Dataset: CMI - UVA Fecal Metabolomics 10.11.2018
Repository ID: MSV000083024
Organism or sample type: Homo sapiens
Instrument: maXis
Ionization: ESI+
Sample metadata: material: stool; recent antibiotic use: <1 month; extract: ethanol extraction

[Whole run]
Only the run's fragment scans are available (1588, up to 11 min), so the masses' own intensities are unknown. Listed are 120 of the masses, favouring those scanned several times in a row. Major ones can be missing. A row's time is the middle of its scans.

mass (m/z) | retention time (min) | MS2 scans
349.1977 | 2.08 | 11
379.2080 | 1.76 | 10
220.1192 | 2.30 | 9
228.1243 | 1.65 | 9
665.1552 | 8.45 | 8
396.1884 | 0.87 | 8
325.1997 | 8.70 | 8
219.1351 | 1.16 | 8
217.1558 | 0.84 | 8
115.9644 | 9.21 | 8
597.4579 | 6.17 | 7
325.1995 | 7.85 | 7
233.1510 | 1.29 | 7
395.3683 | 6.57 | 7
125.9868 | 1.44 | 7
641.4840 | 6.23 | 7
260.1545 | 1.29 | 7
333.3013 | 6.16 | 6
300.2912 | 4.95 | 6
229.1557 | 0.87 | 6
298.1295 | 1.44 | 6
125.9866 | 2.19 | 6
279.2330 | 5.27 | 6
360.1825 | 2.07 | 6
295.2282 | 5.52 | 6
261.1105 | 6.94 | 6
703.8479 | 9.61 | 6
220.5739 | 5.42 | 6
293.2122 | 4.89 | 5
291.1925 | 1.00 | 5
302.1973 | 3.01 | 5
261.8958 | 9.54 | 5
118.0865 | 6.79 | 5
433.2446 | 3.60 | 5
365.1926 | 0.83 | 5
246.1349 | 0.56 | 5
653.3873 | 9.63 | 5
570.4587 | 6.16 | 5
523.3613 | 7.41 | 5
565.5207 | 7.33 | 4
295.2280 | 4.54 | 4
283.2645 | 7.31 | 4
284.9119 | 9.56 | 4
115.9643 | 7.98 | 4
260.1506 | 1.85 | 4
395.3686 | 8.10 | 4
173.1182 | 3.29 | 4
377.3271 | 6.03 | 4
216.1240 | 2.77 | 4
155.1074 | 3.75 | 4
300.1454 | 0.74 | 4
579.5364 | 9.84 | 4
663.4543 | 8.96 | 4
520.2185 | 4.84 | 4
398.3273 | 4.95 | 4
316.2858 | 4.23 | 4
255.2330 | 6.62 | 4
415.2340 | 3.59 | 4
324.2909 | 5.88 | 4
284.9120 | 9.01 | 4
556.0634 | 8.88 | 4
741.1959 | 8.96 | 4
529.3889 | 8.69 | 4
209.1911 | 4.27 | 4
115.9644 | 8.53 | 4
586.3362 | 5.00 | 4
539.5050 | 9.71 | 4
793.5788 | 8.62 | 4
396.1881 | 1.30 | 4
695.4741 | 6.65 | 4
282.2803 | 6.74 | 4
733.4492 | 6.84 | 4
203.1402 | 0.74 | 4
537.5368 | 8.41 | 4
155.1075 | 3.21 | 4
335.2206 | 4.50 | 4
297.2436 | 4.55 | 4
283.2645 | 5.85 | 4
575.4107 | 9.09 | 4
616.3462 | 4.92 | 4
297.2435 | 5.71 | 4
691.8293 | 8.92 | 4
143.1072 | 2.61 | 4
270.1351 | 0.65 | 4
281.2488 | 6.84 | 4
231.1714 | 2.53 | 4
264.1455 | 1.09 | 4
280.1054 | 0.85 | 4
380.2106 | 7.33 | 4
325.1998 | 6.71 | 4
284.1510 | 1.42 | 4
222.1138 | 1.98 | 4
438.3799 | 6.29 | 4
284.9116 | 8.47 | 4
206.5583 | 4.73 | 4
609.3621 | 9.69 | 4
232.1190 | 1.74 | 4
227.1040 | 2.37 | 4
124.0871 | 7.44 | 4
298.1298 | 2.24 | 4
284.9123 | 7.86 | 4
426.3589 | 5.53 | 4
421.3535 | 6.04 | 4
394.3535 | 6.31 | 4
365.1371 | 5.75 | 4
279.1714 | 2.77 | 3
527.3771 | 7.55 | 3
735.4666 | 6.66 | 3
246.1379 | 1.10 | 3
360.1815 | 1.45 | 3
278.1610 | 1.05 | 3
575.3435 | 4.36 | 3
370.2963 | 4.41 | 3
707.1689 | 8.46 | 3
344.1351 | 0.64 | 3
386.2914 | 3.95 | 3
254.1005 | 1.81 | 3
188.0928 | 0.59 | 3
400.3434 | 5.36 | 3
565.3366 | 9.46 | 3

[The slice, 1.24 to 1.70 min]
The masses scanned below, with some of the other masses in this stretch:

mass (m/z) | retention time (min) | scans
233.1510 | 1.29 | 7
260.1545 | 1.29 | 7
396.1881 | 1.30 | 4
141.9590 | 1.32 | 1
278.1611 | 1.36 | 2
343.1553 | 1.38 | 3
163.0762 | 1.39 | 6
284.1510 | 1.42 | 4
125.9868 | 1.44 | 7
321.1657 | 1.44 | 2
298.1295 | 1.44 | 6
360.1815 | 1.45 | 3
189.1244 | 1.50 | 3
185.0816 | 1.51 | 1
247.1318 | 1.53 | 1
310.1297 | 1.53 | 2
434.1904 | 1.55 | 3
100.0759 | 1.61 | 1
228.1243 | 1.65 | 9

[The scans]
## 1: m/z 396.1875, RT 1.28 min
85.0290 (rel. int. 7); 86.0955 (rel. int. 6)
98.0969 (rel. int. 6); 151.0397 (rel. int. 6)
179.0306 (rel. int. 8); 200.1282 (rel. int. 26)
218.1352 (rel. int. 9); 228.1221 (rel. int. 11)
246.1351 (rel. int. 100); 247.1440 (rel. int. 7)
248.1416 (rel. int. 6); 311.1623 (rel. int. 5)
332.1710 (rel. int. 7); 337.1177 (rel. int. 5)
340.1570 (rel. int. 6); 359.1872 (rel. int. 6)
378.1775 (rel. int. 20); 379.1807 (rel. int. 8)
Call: Ion C16H30NO10+, likely [M+H]+ of C16H29NO10; structure open. This scan alone may not settle the call. Confidence 0.75.
Peaks: m/z 378.1775 C16H28NO9+; m/z 332.1710 C15H26NO7+; m/z 246.1351 C11H20NO5+; m/z 200.1282 C10H18NO3+; m/z 151.0397 C8H7O3+; m/z 98.0969 C6H12N+; m/z 85.0290 C4H5O2+

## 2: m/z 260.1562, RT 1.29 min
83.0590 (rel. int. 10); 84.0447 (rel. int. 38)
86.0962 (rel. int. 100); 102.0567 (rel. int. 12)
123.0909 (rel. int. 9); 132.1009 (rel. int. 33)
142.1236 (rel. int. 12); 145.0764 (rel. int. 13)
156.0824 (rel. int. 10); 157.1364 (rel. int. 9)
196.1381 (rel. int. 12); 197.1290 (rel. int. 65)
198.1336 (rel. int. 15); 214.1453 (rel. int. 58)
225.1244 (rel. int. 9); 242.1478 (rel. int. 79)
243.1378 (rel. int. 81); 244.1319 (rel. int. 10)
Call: By mass alone: 86.0962 C5H12N+. Often a marker: 86.0962 (leucine or isoleucine immonium); isomers are possible.

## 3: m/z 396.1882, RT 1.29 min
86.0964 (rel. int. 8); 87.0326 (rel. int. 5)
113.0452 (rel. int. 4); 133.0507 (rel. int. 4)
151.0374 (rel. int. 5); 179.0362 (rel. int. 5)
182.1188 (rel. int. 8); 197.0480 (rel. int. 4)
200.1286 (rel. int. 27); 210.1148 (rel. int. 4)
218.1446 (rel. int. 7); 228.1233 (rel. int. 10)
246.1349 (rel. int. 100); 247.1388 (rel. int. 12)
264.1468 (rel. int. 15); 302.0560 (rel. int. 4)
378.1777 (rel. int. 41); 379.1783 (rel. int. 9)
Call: Ion C16H30NO10+, likely [M+H]+ of C16H29NO10; structure open. This scan alone may not settle the call. Confidence 0.75.
Peaks: m/z 378.1777 C16H28NO9+; m/z 246.1349 C11H20NO5+; m/z 228.1233 C11H18NO4+; m/z 200.1286 C10H18NO3+; m/z 182.1188 C10H16NO2+; m/z 133.0507 C5H9O4+; m/z 86.0964 C5H12N+

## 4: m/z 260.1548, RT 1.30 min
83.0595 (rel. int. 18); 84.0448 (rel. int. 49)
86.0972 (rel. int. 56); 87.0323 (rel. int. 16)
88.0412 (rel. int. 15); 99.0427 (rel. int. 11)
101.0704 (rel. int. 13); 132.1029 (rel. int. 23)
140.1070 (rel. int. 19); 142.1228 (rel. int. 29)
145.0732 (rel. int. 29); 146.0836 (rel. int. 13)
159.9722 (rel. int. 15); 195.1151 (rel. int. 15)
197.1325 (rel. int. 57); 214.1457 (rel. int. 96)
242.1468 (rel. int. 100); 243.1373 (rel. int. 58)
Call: By mass alone: 101.0704 C4H9N2O+, 86.0972 C5H12N+, 84.0448 C4H6NO+. Often a marker: 86.0972 (leucine or isoleucine immonium), 84.0448 (glutamate or glutamine fragment); isomers are possible.

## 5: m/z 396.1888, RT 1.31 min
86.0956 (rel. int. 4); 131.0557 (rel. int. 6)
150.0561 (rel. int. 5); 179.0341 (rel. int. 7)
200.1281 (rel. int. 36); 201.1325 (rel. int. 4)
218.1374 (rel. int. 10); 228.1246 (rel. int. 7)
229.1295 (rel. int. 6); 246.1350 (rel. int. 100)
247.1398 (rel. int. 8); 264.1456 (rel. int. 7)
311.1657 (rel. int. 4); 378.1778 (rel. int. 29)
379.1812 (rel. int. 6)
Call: Ion C16H30NO10+, likely [M+H]+ of C16H29NO10; structure open. Confidence 0.74.
Peaks: m/z 378.1778 C16H28NO9+; m/z 264.1456 C11H22NO6+; m/z 246.1350 C11H20NO5+; m/z 228.1246 C11H18NO4+; m/z 200.1281 C10H18NO3+; m/z 179.0341 C9H7O4+; m/z 150.0561 C8H8NO2+

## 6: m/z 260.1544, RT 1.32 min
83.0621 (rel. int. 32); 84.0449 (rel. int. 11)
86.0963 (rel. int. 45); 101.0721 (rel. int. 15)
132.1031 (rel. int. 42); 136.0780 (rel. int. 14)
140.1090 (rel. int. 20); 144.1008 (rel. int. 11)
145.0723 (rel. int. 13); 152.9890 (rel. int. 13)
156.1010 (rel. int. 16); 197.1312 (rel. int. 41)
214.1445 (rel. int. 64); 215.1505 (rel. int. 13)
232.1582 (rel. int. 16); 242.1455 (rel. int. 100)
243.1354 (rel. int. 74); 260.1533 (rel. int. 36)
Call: Precursor loses CO to 232.1582. By mass alone: 84.0449 C4H6NO+.

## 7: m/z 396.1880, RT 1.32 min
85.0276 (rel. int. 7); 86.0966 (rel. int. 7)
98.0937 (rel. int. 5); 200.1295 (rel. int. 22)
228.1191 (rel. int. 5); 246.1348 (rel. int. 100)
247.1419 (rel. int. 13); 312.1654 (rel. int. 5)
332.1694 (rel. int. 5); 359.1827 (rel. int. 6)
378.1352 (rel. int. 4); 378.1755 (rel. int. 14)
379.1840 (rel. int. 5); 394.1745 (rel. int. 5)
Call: Ion C16H30NO10+, likely [M+H]+ of C16H29NO10; structure open. Confidence 0.75.
Peaks: m/z 378.1755 C16H28NO9+; m/z 312.1654 C12H26NO8+; m/z 246.1348 C11H20NO5+; m/z 200.1295 C10H18NO3+; m/z 86.0966 C5H12N+

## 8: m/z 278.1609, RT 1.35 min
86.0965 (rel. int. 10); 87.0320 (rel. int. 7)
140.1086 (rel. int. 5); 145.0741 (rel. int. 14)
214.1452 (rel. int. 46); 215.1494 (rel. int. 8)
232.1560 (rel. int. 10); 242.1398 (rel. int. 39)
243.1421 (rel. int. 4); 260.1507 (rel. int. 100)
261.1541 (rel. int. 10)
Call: Level 3: related to the [M+H]+ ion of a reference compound, CC(C)CC(NC(C=O)C(O)C(O)C(O)CO)C(=O)O, with -O (-15.9949 Da). That gives C12H23NO6 ([M+H]+). The formula is firmer than the structure.
Peaks: m/z 260.1507 C12H22NO5+; m/z 242.1398 C12H20NO4+; m/z 232.1560 C11H22NO4+; m/z 214.1452 C11H20NO3+; m/z 86.0965 C5H12N+

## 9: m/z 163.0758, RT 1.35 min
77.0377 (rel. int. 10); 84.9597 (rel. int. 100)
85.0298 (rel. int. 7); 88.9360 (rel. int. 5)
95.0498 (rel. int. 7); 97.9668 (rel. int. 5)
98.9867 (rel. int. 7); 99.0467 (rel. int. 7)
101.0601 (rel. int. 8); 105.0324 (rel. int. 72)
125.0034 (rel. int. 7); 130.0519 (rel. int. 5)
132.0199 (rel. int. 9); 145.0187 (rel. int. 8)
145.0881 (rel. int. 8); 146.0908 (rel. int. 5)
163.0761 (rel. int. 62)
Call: Ion formula C10H11O2+; adduct and structure open. Possibly formed in the source.

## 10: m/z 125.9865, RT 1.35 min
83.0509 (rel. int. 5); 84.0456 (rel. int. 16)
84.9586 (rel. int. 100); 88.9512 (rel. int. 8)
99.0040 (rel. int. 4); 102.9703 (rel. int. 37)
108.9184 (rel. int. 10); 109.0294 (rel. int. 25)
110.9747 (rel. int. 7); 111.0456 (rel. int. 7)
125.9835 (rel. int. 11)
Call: Reads as inorganic or metal-containing ion. Confidence 0.80.

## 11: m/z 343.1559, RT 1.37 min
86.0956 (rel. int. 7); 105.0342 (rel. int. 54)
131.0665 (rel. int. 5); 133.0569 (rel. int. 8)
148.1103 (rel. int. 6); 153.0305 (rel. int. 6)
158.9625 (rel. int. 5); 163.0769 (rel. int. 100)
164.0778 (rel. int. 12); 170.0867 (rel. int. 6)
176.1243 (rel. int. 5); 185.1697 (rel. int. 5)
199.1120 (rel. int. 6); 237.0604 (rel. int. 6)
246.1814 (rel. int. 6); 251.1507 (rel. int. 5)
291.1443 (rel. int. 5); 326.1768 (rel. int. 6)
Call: Ion formula C20H23O5+; adduct and structure open.

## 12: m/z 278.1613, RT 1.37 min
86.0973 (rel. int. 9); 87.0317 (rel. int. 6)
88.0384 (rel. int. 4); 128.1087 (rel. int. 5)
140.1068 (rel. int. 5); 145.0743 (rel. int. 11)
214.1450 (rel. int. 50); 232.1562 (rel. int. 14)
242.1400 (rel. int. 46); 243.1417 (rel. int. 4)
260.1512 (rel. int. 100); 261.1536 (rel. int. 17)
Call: Level 3: related to the [M+H]+ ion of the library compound, CC(C)CC(NC(C=O)C(O)C(O)C(O)CO)C(=O)O, with -O (-15.9949 Da). Ion C12H24NO6+, neutral C12H23NO6. The scaffold is a hypothesis.
Peaks: m/z 260.1512 C12H22NO5+; m/z 242.1400 C12H20NO4+; m/z 214.1450 C11H20NO3+; m/z 140.1068 C8H14NO+; m/z 86.0973 C5H12N+

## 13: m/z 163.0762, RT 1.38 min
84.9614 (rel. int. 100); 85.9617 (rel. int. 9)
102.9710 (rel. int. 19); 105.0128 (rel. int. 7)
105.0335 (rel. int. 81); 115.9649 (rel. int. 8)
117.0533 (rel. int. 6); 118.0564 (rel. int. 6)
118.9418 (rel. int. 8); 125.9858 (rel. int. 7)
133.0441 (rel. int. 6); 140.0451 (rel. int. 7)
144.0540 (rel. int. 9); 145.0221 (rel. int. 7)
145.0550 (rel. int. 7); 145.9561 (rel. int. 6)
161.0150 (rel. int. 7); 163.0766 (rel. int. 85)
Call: Ion formula C10H11O2+; adduct and structure open. Possibly formed in the source.

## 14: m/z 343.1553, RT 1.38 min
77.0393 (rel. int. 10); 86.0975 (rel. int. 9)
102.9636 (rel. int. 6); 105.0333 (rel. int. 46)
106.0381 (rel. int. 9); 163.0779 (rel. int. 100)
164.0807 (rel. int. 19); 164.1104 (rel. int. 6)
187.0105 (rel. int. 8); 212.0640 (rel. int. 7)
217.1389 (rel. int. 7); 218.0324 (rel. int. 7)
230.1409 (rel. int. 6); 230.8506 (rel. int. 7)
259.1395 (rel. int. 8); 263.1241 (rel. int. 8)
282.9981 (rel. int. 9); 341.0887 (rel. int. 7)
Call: Ion formula C20H23O5+; adduct and structure open. Much of the strong signal is not assigned to this ion.

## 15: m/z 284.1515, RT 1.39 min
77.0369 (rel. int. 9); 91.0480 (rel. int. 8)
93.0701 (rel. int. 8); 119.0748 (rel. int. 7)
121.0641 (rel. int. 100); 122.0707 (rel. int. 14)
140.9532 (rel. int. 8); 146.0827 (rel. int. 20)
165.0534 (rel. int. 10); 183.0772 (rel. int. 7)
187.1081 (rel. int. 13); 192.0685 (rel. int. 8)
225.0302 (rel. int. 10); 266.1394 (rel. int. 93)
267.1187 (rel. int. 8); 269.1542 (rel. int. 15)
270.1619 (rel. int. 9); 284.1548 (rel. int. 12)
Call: Tentative composition C14H22NO5+. This scan alone may not settle the call.

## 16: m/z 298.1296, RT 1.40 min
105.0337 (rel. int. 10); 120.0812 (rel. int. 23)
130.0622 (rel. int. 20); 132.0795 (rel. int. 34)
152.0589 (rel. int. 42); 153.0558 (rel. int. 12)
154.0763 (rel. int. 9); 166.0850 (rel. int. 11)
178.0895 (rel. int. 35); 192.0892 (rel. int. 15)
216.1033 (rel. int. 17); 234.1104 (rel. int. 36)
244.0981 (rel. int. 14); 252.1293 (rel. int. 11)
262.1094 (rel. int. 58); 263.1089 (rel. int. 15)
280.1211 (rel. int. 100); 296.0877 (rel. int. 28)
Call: Ion formula C14H20NO6+; adduct and structure open. This scan alone may not settle the call.

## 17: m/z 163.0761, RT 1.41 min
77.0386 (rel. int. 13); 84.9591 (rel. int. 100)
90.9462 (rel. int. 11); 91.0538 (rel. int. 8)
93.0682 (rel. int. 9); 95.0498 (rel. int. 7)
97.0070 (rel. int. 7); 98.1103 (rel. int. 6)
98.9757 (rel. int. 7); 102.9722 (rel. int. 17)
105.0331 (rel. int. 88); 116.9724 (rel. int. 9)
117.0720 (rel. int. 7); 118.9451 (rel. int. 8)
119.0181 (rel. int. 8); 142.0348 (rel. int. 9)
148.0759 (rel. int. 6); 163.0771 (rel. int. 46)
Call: Ion formula C10H11O2+; adduct and structure open.

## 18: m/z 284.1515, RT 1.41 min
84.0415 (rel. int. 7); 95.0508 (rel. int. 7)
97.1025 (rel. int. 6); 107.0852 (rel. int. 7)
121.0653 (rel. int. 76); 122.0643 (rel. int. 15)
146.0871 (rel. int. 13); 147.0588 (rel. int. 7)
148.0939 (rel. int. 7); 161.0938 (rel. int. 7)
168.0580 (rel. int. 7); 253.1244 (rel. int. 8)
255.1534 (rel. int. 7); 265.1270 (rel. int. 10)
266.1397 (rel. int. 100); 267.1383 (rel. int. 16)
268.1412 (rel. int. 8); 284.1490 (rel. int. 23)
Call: [M+H]+ of C14H21NO5; a weak lead is 3,4,5,6-tetrahydroxy-2-(2-phenylethylamino)hexanal, O=CC(NCCc1ccccc1)C(O)C(O)C(O)CO or something close to it. This scan alone may not settle the call. Confidence 0.53.
Peaks: m/z 284.1490 precursor; m/z 266.1397 C14H20NO4+; m/z 121.0653 C8H9O+; m/z 107.0852 C8H11+
Possible structures for C14H21NO5 [M+H]+ (probability): 3,4,5,6-tetrahydroxy-2-(2-phenylethylamino)hexanal, O=CC(NCCc1ccccc1)C(O)C(O)C(O)CO: 36%; not listed: 64%

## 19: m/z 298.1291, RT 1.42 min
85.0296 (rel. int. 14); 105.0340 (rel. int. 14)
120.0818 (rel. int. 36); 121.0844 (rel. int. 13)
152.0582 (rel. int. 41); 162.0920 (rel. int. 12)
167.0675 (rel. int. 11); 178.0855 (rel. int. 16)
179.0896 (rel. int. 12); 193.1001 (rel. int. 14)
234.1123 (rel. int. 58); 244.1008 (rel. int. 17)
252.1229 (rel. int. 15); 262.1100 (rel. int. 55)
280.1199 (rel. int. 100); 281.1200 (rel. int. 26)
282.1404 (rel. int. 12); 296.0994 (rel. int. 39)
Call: Ion formula C14H20NO6+; adduct and structure open. This scan alone may not settle the call.

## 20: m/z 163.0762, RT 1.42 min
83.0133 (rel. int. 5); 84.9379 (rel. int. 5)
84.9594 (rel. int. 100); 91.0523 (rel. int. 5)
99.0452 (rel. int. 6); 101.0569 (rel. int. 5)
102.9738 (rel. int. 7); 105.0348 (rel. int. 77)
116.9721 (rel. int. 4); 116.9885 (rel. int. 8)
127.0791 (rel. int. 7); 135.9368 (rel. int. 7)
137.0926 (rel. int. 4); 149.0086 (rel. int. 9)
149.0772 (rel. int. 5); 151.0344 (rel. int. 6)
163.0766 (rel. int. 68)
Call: Ion formula C10H11O2+; adduct and structure open. This scan alone may not settle the call.

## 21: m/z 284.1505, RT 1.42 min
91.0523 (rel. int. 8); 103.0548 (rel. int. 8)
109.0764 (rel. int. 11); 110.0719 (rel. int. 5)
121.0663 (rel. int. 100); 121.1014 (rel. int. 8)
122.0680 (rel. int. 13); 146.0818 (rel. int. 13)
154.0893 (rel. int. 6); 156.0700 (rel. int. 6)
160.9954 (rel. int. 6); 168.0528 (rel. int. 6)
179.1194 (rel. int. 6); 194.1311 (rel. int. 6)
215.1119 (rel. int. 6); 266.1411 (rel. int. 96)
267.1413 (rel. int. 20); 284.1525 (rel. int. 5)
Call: Ion formula C14H22NO5+; adduct and structure open. This scan alone may not settle the call.

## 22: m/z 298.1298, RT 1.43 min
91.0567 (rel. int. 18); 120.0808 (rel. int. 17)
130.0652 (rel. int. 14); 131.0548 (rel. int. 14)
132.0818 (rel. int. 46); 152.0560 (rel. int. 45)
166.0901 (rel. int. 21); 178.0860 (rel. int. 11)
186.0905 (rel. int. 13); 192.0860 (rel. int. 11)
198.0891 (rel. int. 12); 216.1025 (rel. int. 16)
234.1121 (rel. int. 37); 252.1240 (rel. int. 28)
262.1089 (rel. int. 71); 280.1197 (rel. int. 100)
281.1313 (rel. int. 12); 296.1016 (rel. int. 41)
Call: Ion C14H20NO6+, likely [M+H]+ of C14H19NO6; structure open. Confidence 0.94. Likely class: Carboxylic acids and derivatives.
Peaks: m/z 280.1197 C14H18NO5+; m/z 262.1089 C14H16NO4+; m/z 252.1240 C13H18NO4+; m/z 234.1121 C13H16NO3+; m/z 216.1025 C13H14NO2+; m/z 198.0891 C10H14O4+•; m/z 178.0860 C10H12NO2+; m/z 152.0560 C4H10NO5+; m/z 132.0818 C9H10N+; m/z 130.0652 C9H8N+; m/z 120.0808 C8H10N+
Possible structures for C14H19NO6 [M+H]+ (probability): O=C(O)C(Cc1ccccc1)NCC1(O)OCC(O)C1O: 22%; O=C(O)C(Cc1ccccc1)NCC(=O)C(O)C(O)CO: 10%; not listed: 68%

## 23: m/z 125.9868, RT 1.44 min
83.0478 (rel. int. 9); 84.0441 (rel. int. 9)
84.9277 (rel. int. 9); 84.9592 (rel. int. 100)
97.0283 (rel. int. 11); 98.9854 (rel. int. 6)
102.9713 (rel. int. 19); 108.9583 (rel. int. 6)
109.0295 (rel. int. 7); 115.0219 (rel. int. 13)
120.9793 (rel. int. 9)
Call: Probably not a sample metabolite as such: calcium adduct ion, CaC3H4NO2+. Confidence 0.65.

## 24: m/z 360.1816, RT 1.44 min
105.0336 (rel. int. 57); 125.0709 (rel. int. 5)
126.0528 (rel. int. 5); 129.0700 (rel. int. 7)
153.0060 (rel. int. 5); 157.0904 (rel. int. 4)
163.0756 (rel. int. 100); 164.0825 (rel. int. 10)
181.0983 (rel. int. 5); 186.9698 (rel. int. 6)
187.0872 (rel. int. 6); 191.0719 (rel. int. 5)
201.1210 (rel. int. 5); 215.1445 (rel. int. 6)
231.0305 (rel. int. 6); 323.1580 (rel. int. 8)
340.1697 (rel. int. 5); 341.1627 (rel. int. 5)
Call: Ion formula C20H26NO5+; adduct and structure open. Confidence 0.97.
Peaks: m/z 231.0305 C12H7O5+; m/z 215.1445 C15H19O+; m/z 163.0756 C10H11O2+; m/z 129.0700 C10H9+; m/z 105.0336 C7H5O+

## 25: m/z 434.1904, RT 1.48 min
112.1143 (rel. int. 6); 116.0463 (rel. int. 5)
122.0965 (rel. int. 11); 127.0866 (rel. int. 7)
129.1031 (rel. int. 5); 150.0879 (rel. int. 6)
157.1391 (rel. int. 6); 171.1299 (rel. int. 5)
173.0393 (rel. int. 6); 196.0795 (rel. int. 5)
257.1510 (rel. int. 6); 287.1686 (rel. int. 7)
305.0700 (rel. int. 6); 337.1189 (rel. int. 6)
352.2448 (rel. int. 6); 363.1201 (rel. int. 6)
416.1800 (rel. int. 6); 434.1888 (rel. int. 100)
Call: Tentative composition C25H28N3O2S+. This scan alone may not settle the call.

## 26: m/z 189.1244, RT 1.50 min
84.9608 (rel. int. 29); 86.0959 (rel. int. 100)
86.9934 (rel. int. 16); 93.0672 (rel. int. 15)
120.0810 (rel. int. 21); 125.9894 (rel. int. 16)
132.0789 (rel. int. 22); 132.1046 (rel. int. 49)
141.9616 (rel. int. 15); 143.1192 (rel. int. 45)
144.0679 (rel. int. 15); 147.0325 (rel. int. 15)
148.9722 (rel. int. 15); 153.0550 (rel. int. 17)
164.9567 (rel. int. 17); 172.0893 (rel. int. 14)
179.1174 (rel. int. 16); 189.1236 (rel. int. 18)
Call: Ion C8H17N2O3+, likely [M+H]+ of C8H16N2O3; structure open. Much of the strong signal is not assigned to this ion.

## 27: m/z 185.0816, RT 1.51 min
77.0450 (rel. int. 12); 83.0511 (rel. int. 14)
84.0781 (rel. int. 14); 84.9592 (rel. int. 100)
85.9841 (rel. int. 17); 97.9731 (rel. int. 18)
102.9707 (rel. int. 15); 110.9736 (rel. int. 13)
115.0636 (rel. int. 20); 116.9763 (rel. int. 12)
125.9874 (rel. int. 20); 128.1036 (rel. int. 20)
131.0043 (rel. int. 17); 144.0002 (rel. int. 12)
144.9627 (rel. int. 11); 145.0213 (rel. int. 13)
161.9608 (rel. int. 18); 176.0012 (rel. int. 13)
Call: Tentative composition C9H13O4+. The call may need more than this one scan. Much of the strong signal is not assigned to this ion.

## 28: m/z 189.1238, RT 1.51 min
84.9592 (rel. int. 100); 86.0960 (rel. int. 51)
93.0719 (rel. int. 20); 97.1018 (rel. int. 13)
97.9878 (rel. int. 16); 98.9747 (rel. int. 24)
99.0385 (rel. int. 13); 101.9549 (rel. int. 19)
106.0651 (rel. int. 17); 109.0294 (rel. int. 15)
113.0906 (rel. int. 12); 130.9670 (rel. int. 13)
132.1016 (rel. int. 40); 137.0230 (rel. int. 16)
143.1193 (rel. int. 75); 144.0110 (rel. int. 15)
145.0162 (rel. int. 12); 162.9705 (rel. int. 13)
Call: By mass alone: 97.1018 C7H13+, 86.0960 C5H12N+. Often a marker: 86.0960 (leucine or isoleucine immonium); isomers are possible.

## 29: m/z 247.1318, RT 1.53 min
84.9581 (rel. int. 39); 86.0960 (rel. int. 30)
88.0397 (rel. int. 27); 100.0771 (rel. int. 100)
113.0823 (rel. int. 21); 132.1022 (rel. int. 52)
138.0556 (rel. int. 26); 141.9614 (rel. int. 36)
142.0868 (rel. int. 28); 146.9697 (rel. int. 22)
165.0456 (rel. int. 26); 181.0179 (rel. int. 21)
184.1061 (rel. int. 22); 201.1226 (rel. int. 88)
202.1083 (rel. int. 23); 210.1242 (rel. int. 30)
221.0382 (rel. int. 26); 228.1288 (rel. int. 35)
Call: By mass alone: 113.0823 C4H9N4+, 86.0960 C5H12N+. Often a marker: 86.0960 (leucine or isoleucine immonium); isomers are possible.

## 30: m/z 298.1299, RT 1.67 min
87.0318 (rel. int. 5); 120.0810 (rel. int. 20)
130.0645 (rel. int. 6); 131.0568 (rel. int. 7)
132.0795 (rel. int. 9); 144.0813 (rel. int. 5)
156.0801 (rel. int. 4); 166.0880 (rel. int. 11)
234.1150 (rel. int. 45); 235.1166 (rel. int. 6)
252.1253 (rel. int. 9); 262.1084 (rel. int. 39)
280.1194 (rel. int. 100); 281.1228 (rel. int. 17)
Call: Ion C14H20NO6+, likely [M+H]+ of C14H19NO6; structure open. Confidence 0.92. Likely class: Carboxylic acids and derivatives. This scan alone may not settle the call.
Peaks: m/z 280.1194 C14H18NO5+; m/z 262.1084 C14H16NO4+; m/z 144.0813 C10H10N+; m/z 130.0645 C9H8N+; m/z 120.0810 C8H10N+
Possible structures for C14H19NO6 [M+H]+ (probability): O=C(O)C(Cc1ccccc1)NCC1(O)OCC(O)C1O: 20%; O=C(O)C(Cc1ccccc1)NCC(=O)C(O)C(O)CO: 9%; not listed: 71%

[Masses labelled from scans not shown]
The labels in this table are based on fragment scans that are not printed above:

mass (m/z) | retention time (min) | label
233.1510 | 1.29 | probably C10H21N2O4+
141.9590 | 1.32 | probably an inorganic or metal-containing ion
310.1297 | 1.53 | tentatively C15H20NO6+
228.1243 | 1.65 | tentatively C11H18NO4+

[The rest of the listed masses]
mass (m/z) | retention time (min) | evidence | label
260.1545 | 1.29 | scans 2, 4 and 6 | no label
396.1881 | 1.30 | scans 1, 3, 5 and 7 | probably C16H29NO10 [M+H]+
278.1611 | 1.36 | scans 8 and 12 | probably C12H23NO6 [M+H]+
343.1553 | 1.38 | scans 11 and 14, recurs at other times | probably C20H23O5+ (perhaps background, or a peak's tail)
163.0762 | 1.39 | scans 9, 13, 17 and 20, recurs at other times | probably C10H11O2+ (perhaps background, or a peak's tail)
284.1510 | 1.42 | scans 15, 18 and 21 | tentatively 3,4,5,6-tetrahydroxy-2-(2-phenylethylamino)hexanal or an isomer, C14H21NO5 [M+H]+
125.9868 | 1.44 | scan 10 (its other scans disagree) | probably an inorganic or metal-containing ion
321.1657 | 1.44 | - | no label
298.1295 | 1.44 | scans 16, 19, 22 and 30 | probably C14H19NO6 [M+H]+
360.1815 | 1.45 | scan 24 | C20H26NO5+
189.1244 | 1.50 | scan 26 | probably C8H16N2O3 [M+H]+ (the spectrum may be mixed)
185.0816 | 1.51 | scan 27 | tentatively C9H13O4+ (the spectrum may be mixed)
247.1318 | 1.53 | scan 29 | no label
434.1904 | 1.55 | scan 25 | tentatively C25H28N3O2S+
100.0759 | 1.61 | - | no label